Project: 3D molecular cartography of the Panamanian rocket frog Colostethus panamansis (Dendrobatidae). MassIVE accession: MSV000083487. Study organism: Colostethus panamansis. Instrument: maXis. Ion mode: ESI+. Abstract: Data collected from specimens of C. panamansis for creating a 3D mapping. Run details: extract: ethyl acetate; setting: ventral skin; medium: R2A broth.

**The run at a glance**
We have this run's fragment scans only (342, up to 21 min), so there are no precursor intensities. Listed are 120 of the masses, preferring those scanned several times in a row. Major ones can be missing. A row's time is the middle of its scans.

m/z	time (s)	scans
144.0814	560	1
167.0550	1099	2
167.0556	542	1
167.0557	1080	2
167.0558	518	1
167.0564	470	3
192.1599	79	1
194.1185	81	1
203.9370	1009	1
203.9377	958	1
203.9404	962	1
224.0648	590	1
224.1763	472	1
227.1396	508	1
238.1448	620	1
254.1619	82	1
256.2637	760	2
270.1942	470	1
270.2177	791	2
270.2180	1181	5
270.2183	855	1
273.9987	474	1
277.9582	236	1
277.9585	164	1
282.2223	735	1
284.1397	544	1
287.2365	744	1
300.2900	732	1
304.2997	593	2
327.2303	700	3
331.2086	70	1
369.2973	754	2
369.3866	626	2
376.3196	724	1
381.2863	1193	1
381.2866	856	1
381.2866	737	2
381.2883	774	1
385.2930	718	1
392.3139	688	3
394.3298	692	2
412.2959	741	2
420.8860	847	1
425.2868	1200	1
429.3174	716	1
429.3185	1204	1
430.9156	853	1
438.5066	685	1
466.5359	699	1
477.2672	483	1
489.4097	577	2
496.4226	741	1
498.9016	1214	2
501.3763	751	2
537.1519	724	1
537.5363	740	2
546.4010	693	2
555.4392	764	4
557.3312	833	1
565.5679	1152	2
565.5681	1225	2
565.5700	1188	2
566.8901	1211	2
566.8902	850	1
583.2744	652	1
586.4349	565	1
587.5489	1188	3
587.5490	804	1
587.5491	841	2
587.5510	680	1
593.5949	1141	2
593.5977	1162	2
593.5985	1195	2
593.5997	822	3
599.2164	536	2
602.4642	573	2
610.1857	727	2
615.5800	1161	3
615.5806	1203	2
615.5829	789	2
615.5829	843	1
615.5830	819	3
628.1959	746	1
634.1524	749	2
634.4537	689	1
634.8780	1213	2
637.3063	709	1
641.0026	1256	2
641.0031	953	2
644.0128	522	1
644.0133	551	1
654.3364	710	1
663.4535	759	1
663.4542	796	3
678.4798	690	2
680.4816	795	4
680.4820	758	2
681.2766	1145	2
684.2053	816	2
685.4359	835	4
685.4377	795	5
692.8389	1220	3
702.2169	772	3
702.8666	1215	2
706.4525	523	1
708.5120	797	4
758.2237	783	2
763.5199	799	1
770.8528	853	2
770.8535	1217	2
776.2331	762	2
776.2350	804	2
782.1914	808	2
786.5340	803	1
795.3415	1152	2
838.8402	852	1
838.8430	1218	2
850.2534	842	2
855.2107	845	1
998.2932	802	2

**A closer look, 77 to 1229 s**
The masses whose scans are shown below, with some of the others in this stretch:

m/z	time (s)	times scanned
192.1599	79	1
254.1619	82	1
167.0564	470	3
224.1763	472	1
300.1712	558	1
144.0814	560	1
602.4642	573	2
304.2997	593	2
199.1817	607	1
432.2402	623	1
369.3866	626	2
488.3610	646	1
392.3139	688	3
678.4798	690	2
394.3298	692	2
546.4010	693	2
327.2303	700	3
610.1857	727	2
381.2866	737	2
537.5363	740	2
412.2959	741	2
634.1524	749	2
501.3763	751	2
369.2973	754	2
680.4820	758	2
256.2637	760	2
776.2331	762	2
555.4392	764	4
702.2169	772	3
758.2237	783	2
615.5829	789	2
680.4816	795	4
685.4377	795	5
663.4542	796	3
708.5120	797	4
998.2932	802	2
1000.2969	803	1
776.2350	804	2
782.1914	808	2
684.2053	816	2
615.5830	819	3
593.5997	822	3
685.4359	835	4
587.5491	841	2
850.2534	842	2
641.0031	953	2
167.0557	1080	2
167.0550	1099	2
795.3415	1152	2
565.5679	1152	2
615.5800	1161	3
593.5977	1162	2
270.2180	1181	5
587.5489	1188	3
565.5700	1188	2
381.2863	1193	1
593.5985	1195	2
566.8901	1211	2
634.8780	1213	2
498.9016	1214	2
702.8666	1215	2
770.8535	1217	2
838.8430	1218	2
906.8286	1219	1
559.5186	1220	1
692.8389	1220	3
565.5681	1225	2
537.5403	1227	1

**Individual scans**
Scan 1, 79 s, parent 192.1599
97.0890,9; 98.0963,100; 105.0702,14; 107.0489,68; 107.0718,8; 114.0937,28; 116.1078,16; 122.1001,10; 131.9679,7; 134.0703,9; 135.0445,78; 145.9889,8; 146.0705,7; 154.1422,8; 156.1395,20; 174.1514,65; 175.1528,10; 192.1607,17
Likely Triisopropanolamine, CC(O)CN(CC(C)O)CC(C)O (C9H21NO3, [M+H]+).

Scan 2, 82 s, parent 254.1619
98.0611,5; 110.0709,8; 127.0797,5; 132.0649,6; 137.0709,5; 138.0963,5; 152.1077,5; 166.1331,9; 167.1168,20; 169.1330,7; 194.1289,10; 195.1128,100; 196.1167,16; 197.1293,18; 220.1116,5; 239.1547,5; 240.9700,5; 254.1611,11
[M+H]+ of C11H19N5O2; a weak lead is Verpacamide A, NC(N)=NCCCC1NC(=O)C2CCCN2C1=O or something close to it. Estimated probability 0.63. Class: Carboxylic acids and derivatives. A better scan would help confirm this.
Peak formulas, by exact mass:
98.0611 C5H8NO+ loss of C6H12N4O
110.0709 C5H8N3+ loss of C6H12N2O2
137.0709 C7H9N2O+ loss of C4H11N3O
152.1077 C9H14NO+ loss of C2H6N4O
166.1331 C9H16N3+ loss of C2H4N2O2
167.1168 C9H15N2O+ loss of C2H5N3O
169.1330 C9H17N2O+ loss of C2H3N3O
194.1289 C10H16N3O+ loss of CH4N2O
195.1128 C10H15N2O2+ loss of CH5N3
197.1293 C10H17N2O2+ loss of CH3N3
254.1611 C11H20N5O2+ precursor

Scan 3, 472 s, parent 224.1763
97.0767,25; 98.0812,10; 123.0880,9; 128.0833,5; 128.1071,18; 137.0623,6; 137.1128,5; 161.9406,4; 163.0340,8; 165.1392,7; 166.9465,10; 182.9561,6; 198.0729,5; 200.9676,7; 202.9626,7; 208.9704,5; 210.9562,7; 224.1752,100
By mass alone: 165.1392 C10H17N2+, 97.0767 C5H9N2+. No formula scored well. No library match.

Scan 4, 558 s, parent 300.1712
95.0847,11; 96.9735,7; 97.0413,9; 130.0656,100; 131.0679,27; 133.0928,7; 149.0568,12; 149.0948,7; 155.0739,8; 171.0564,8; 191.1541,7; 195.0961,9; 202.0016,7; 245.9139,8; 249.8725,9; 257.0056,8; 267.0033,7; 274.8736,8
C17H22N3O2+; most likely C17H21N3O2 as [M+H]+. No structure assigned. Estimated probability 0.81.
Peak formulas, by exact mass:
95.0847 C7H11+
97.0413 C4H5N2O+
130.0656 C9H8N+ loss of C8H14N2O2
171.0564 C10H7N2O+ loss of C7H15NO
191.1541 C12H19N2+ loss of C5H3NO2

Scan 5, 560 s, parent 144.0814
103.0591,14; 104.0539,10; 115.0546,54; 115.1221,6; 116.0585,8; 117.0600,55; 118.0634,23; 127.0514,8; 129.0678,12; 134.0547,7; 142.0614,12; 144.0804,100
Ion formula C10H10N+; adduct and structure open. A better scan would help confirm this.

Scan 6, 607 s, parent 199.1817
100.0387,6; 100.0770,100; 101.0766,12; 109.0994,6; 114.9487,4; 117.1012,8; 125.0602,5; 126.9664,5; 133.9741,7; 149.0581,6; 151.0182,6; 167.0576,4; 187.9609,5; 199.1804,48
By mass alone: 117.1012 C5H13N2O+. Tentative formulas, best first: C11H23N2O+ 0.24. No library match.

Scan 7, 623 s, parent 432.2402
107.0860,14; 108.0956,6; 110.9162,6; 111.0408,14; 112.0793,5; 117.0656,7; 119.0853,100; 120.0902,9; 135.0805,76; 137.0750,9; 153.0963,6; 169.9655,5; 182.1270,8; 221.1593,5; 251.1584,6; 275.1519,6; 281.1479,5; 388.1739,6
Best ion formula, uncertain: C24H34NO6+. Estimated probability 0.80.
Peak formulas, by exact mass:
107.0860 C8H11+
119.0853 C9H11+
135.0805 C9H11O+
388.1739 C21H26NO6+ loss of C3H8

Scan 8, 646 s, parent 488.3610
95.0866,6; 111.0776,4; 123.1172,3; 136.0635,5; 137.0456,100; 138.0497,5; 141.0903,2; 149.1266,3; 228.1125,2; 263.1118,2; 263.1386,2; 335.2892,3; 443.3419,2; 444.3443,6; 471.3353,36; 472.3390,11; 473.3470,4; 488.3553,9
Precursor loses NH3 to 471.3353. By mass alone: 95.0866 C7H11+. No formula scored well. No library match.

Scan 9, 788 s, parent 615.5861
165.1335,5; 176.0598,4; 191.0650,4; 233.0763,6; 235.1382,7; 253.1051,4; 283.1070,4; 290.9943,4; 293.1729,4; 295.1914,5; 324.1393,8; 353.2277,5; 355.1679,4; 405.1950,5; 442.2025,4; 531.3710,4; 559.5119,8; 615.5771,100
Best ion formula, uncertain: C38H76N2NaO2+. Another ion of the same compound would help confirm this.

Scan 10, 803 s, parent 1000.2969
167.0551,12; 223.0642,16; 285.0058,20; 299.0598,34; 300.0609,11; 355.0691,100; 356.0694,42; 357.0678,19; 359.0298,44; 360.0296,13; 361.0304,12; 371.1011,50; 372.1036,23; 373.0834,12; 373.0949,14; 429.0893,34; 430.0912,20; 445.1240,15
Reads as siloxane background ion. Estimated probability 0.95.

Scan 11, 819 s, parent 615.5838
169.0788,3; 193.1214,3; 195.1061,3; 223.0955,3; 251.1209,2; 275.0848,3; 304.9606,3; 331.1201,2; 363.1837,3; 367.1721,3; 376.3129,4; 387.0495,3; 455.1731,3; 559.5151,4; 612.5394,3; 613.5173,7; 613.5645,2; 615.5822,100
Ion formula C38H76N2NaO2+; adduct and structure open. Another ion of the same compound would help confirm this.

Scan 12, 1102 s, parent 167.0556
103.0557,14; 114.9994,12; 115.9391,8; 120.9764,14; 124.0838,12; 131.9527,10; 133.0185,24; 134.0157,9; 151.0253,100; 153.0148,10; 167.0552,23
C5H11O6+; most likely C5H10O6 as [M+H]+. No structure assigned. A better scan would help confirm this. Estimated probability 0.72.
Peak formulas, by exact mass:
151.0253 C4H7O6+ loss of CH4
167.0552 C5H11O6+ precursor

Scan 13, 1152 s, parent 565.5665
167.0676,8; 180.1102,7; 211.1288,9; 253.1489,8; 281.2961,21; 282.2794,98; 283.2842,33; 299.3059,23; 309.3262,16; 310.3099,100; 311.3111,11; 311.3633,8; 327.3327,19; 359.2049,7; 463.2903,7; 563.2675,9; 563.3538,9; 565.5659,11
Best ion formula, uncertain: C36H73N2O2+. Estimated probability 0.58.
Possible structures for C36H72N2O2 [M+H]+ (probability):
0.38 N-[2-(hexadecanoylamino)ethyl]octadecanamide, CCCCCCCCCCCCCCCCCC(=O)NCCNC(=O)CCCCCCCCCCCCCCC
0.04 N-[4-(hexadecanoylamino)butyl]hexadecanamide, CCCCCCCCCCCCCCCC(=O)NCCCCNC(=O)CCCCCCCCCCCCCCC
0.58 not listed
Peak formulas, by exact mass:
281.2961 C18H37N2+
282.2794 C18H36NO+
299.3059 C18H39N2O+
309.3262 C20H41N2+
310.3099 C20H40NO+
565.5659 C36H73N2O2+ precursor

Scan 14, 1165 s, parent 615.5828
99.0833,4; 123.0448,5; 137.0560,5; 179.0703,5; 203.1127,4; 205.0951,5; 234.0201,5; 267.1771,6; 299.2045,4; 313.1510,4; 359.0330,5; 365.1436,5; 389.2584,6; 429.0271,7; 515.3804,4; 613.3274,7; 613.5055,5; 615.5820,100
Ion formula C38H76N2NaO2+; adduct and structure open. Another ion of the same compound would help confirm this.

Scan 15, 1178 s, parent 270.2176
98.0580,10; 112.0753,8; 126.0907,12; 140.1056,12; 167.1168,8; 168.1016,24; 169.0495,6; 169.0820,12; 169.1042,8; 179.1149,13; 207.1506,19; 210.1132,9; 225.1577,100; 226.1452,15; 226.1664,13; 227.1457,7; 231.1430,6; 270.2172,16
Best ion formula, uncertain: C14H28N3O2+. Estimated probability 0.86.
Peak formulas, by exact mass:
112.0753 C6H10NO+ loss of C8H18N2O
126.0907 C7H12NO+ loss of C7H16N2O
140.1056 C8H14NO+ loss of C6H14N2O
167.1168 C9H15N2O+ loss of C5H13NO
168.1016 C9H14NO2+ loss of C5H14N2
207.1506 C12H19N2O+
225.1577 C12H21N2O2+ loss of C2H7N
270.2172 C14H28N3O2+ precursor

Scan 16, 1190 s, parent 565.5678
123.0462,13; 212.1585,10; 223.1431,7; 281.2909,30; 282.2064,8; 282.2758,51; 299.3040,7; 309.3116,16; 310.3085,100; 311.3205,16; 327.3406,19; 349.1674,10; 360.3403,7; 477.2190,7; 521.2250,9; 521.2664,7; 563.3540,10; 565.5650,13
Best ion formula, uncertain: C36H73N2O2+. Estimated probability 0.58.
Possible structures for C36H72N2O2 [M+H]+ (probability):
0.21 N-[2-(hexadecanoylamino)ethyl]octadecanamide, CCCCCCCCCCCCCCCCCC(=O)NCCNC(=O)CCCCCCCCCCCCCCC
0.13 N-[4-(hexadecanoylamino)butyl]hexadecanamide, CCCCCCCCCCCCCCCC(=O)NCCCCNC(=O)CCCCCCCCCCCCCCC
0.66 not listed
Peak formulas, by exact mass:
299.3040 C18H39N2O+
309.3116 C21H41O+
310.3085 C20H40NO+
327.3406 C20H43N2O+
565.5650 C36H73N2O2+ precursor

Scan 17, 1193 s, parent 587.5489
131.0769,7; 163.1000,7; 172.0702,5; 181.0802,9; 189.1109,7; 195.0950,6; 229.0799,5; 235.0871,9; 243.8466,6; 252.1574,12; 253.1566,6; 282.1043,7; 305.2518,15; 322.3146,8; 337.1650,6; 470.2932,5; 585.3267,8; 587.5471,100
Ion formula C36H72N2NaO2+; adduct and structure open. Another ion of the same compound would help confirm this.

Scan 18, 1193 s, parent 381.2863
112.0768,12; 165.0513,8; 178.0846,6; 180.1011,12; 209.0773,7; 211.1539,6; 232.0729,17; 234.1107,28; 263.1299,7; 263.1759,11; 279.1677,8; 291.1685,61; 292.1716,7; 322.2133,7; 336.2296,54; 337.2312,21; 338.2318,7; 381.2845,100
Best ion formula, uncertain: C20H37N4O3+. A better scan would help confirm this.

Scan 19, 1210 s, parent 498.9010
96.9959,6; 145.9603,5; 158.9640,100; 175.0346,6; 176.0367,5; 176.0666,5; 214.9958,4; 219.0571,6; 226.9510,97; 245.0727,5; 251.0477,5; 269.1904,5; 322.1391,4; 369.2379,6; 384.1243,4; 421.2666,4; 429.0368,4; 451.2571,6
Reads as salt cluster ion. A better scan would help confirm this. Estimated probability 0.72.

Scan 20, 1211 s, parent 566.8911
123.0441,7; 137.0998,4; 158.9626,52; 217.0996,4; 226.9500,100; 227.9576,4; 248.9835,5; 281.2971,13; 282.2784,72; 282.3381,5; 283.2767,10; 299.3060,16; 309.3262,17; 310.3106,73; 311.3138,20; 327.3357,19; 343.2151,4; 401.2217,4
Reads as salt cluster ion. Estimated probability 0.82.

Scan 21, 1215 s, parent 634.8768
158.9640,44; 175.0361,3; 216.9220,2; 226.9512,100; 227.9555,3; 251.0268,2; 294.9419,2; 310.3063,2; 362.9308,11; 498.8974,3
Reads as salt cluster ion. Estimated probability 0.80.

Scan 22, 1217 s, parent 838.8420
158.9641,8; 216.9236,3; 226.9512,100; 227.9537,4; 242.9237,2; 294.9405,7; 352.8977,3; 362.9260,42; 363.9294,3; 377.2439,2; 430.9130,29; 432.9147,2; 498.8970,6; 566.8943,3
Reads as salt cluster ion. Estimated probability 0.89.

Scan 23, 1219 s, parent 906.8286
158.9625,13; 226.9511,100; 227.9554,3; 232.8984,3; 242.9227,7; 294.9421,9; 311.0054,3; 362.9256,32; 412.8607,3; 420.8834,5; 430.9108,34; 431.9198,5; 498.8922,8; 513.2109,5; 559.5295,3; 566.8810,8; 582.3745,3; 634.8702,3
Reads as salt cluster ion. Estimated probability 0.90.

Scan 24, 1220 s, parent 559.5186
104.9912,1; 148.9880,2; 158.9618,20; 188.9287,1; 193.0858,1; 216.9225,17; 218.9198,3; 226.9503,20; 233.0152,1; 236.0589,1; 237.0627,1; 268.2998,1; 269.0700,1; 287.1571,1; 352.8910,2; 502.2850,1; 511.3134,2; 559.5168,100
Reads as inorganic or metal-containing ion. Estimated probability 0.80.

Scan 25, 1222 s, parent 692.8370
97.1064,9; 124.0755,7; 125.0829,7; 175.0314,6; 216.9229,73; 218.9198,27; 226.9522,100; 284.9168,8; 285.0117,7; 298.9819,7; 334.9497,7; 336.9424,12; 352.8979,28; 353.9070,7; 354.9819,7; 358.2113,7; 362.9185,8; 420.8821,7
Reads as inorganic or metal-containing ion. A better scan would help confirm this. Estimated probability 0.69.

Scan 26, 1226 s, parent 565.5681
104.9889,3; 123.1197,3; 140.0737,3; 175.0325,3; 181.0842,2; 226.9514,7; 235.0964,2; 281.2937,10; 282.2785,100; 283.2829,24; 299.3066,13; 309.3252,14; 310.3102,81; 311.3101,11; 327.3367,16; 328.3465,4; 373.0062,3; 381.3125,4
[M+H]+ of C36H72N2O2; a weak lead is N-[2-(hexadecanoylamino)ethyl]octadecanamide, CCCCCCCCCCCCCCCCCC(=O)NCCNC(=O)CCCCCCCCCCCCCCC or something close to it. Estimated probability 0.52.
Possible structures for C36H72N2O2 [M+H]+ (probability):
0.42 N-[2-(hexadecanoylamino)ethyl]octadecanamide, CCCCCCCCCCCCCCCCCC(=O)NCCNC(=O)CCCCCCCCCCCCCCC
0.58 not listed
Peak formulas, by exact mass:
281.2937 C18H37N2+
282.2785 C18H36NO+
299.3066 C18H39N2O+
309.3252 C20H41N2+
310.3102 C20H40NO+
327.3367 C20H43N2O+

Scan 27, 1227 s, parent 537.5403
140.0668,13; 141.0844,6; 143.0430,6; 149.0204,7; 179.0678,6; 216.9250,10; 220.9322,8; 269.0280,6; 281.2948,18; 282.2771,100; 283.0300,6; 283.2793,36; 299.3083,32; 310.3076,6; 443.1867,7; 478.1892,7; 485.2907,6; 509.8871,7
[M+H]+ of C34H68N2O2; a weak lead is N-[2-(hexadecanoylamino)ethyl]hexadecanamide, CCCCCCCCCCCCCCCC(=O)NCCNC(=O)CCCCCCCCCCCCCCC or something close to it. Estimated probability 0.59. Class: Fatty Acyls. A better scan would help confirm this.
Peak formulas, by exact mass:
281.2948 C18H37N2+
282.2771 C18H36NO+
299.3083 C18H39N2O+
310.3076 C20H40NO+

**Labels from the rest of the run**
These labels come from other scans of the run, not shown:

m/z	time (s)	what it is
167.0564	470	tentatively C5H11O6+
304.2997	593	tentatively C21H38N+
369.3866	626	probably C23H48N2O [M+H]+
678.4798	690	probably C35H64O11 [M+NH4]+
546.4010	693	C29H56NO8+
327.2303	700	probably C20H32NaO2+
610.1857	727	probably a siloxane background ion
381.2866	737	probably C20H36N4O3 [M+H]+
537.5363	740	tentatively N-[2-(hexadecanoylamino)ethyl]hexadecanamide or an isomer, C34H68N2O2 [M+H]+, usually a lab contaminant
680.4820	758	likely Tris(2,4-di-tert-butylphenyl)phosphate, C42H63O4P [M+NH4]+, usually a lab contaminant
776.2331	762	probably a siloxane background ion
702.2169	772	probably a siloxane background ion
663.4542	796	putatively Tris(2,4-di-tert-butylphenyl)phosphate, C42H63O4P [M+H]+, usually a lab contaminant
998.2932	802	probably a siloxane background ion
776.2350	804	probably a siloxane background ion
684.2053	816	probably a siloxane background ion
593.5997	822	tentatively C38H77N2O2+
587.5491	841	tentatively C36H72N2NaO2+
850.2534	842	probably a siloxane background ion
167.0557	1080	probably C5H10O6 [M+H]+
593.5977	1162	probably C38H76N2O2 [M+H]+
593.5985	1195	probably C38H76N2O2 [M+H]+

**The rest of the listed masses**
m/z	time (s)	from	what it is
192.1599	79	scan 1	likely Triisopropanolamine, C9H21NO3 [M+H]+, usually a lab contaminant
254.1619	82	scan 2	tentatively Verpacamide A or an isomer, C11H19N5O2 [M+H]+
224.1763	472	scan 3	not assigned
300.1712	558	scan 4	probably C17H21N3O2 [M+H]+
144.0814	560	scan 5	probably C10H10N+
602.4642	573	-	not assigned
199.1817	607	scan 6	not assigned
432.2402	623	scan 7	tentatively C24H34NO6+
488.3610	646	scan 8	not assigned
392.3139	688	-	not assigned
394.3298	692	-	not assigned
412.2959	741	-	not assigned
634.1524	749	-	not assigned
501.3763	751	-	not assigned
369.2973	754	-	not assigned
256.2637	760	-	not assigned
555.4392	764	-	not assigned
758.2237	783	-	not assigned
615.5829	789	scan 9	tentatively C38H76N2NaO2+
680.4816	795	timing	probably [M+NH4]+ of the molecule that gives 663.4542 (putatively Tris(2,4-di-tert-butylphenyl)phosphate), usually a lab contaminant
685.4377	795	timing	probably [M+Na]+ of the molecule that gives 663.4542 (putatively Tris(2,4-di-tert-butylphenyl)phosphate), usually a lab contaminant
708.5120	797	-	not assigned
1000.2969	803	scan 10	probably a siloxane background ion
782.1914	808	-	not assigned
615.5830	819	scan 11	probably C38H76N2NaO2+
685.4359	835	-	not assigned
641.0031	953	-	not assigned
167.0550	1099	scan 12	probably C5H10O6 [M+H]+
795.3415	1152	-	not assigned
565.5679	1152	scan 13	tentatively C36H73N2O2+
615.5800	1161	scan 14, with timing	probably [M+Na]+ of the molecule that gives 593.5977 (C38H76N2O2)
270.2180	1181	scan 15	tentatively C14H28N3O2+
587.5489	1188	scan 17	probably C36H72N2NaO2+
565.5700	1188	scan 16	tentatively C36H73N2O2+
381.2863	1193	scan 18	tentatively C20H37N4O3+
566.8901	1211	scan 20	probably a salt cluster ion
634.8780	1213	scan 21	probably a salt cluster ion
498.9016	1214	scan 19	probably a salt cluster ion
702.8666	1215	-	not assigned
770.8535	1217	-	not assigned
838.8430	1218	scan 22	probably a salt cluster ion
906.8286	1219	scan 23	probably a salt cluster ion
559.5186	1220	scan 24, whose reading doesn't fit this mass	not assigned
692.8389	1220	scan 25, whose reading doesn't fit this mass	not assigned
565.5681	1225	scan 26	tentatively N-[2-(hexadecanoylamino)ethyl]octadecanamide or an isomer, C36H72N2O2 [M+H]+, usually a lab contaminant
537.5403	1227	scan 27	tentatively N-[2-(hexadecanoylamino)ethyl]hexadecanamide or an isomer, C34H68N2O2 [M+H]+, usually a lab contaminant

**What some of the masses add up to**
- At 796 s, 3 masses probably come from one molecule, putatively Tris(2,4-di-tert-butylphenyl)phosphate (C42H63O4P), usually a lab contaminant: 663.4542 [M+H]+, 685.4377 [M+Na]+ and 680.4816 [M+NH4]+.
- At 1162 s, 2 masses probably come from one molecule, C38H76N2O2: 593.5977 [M+H]+ and 615.5800 [M+Na]+.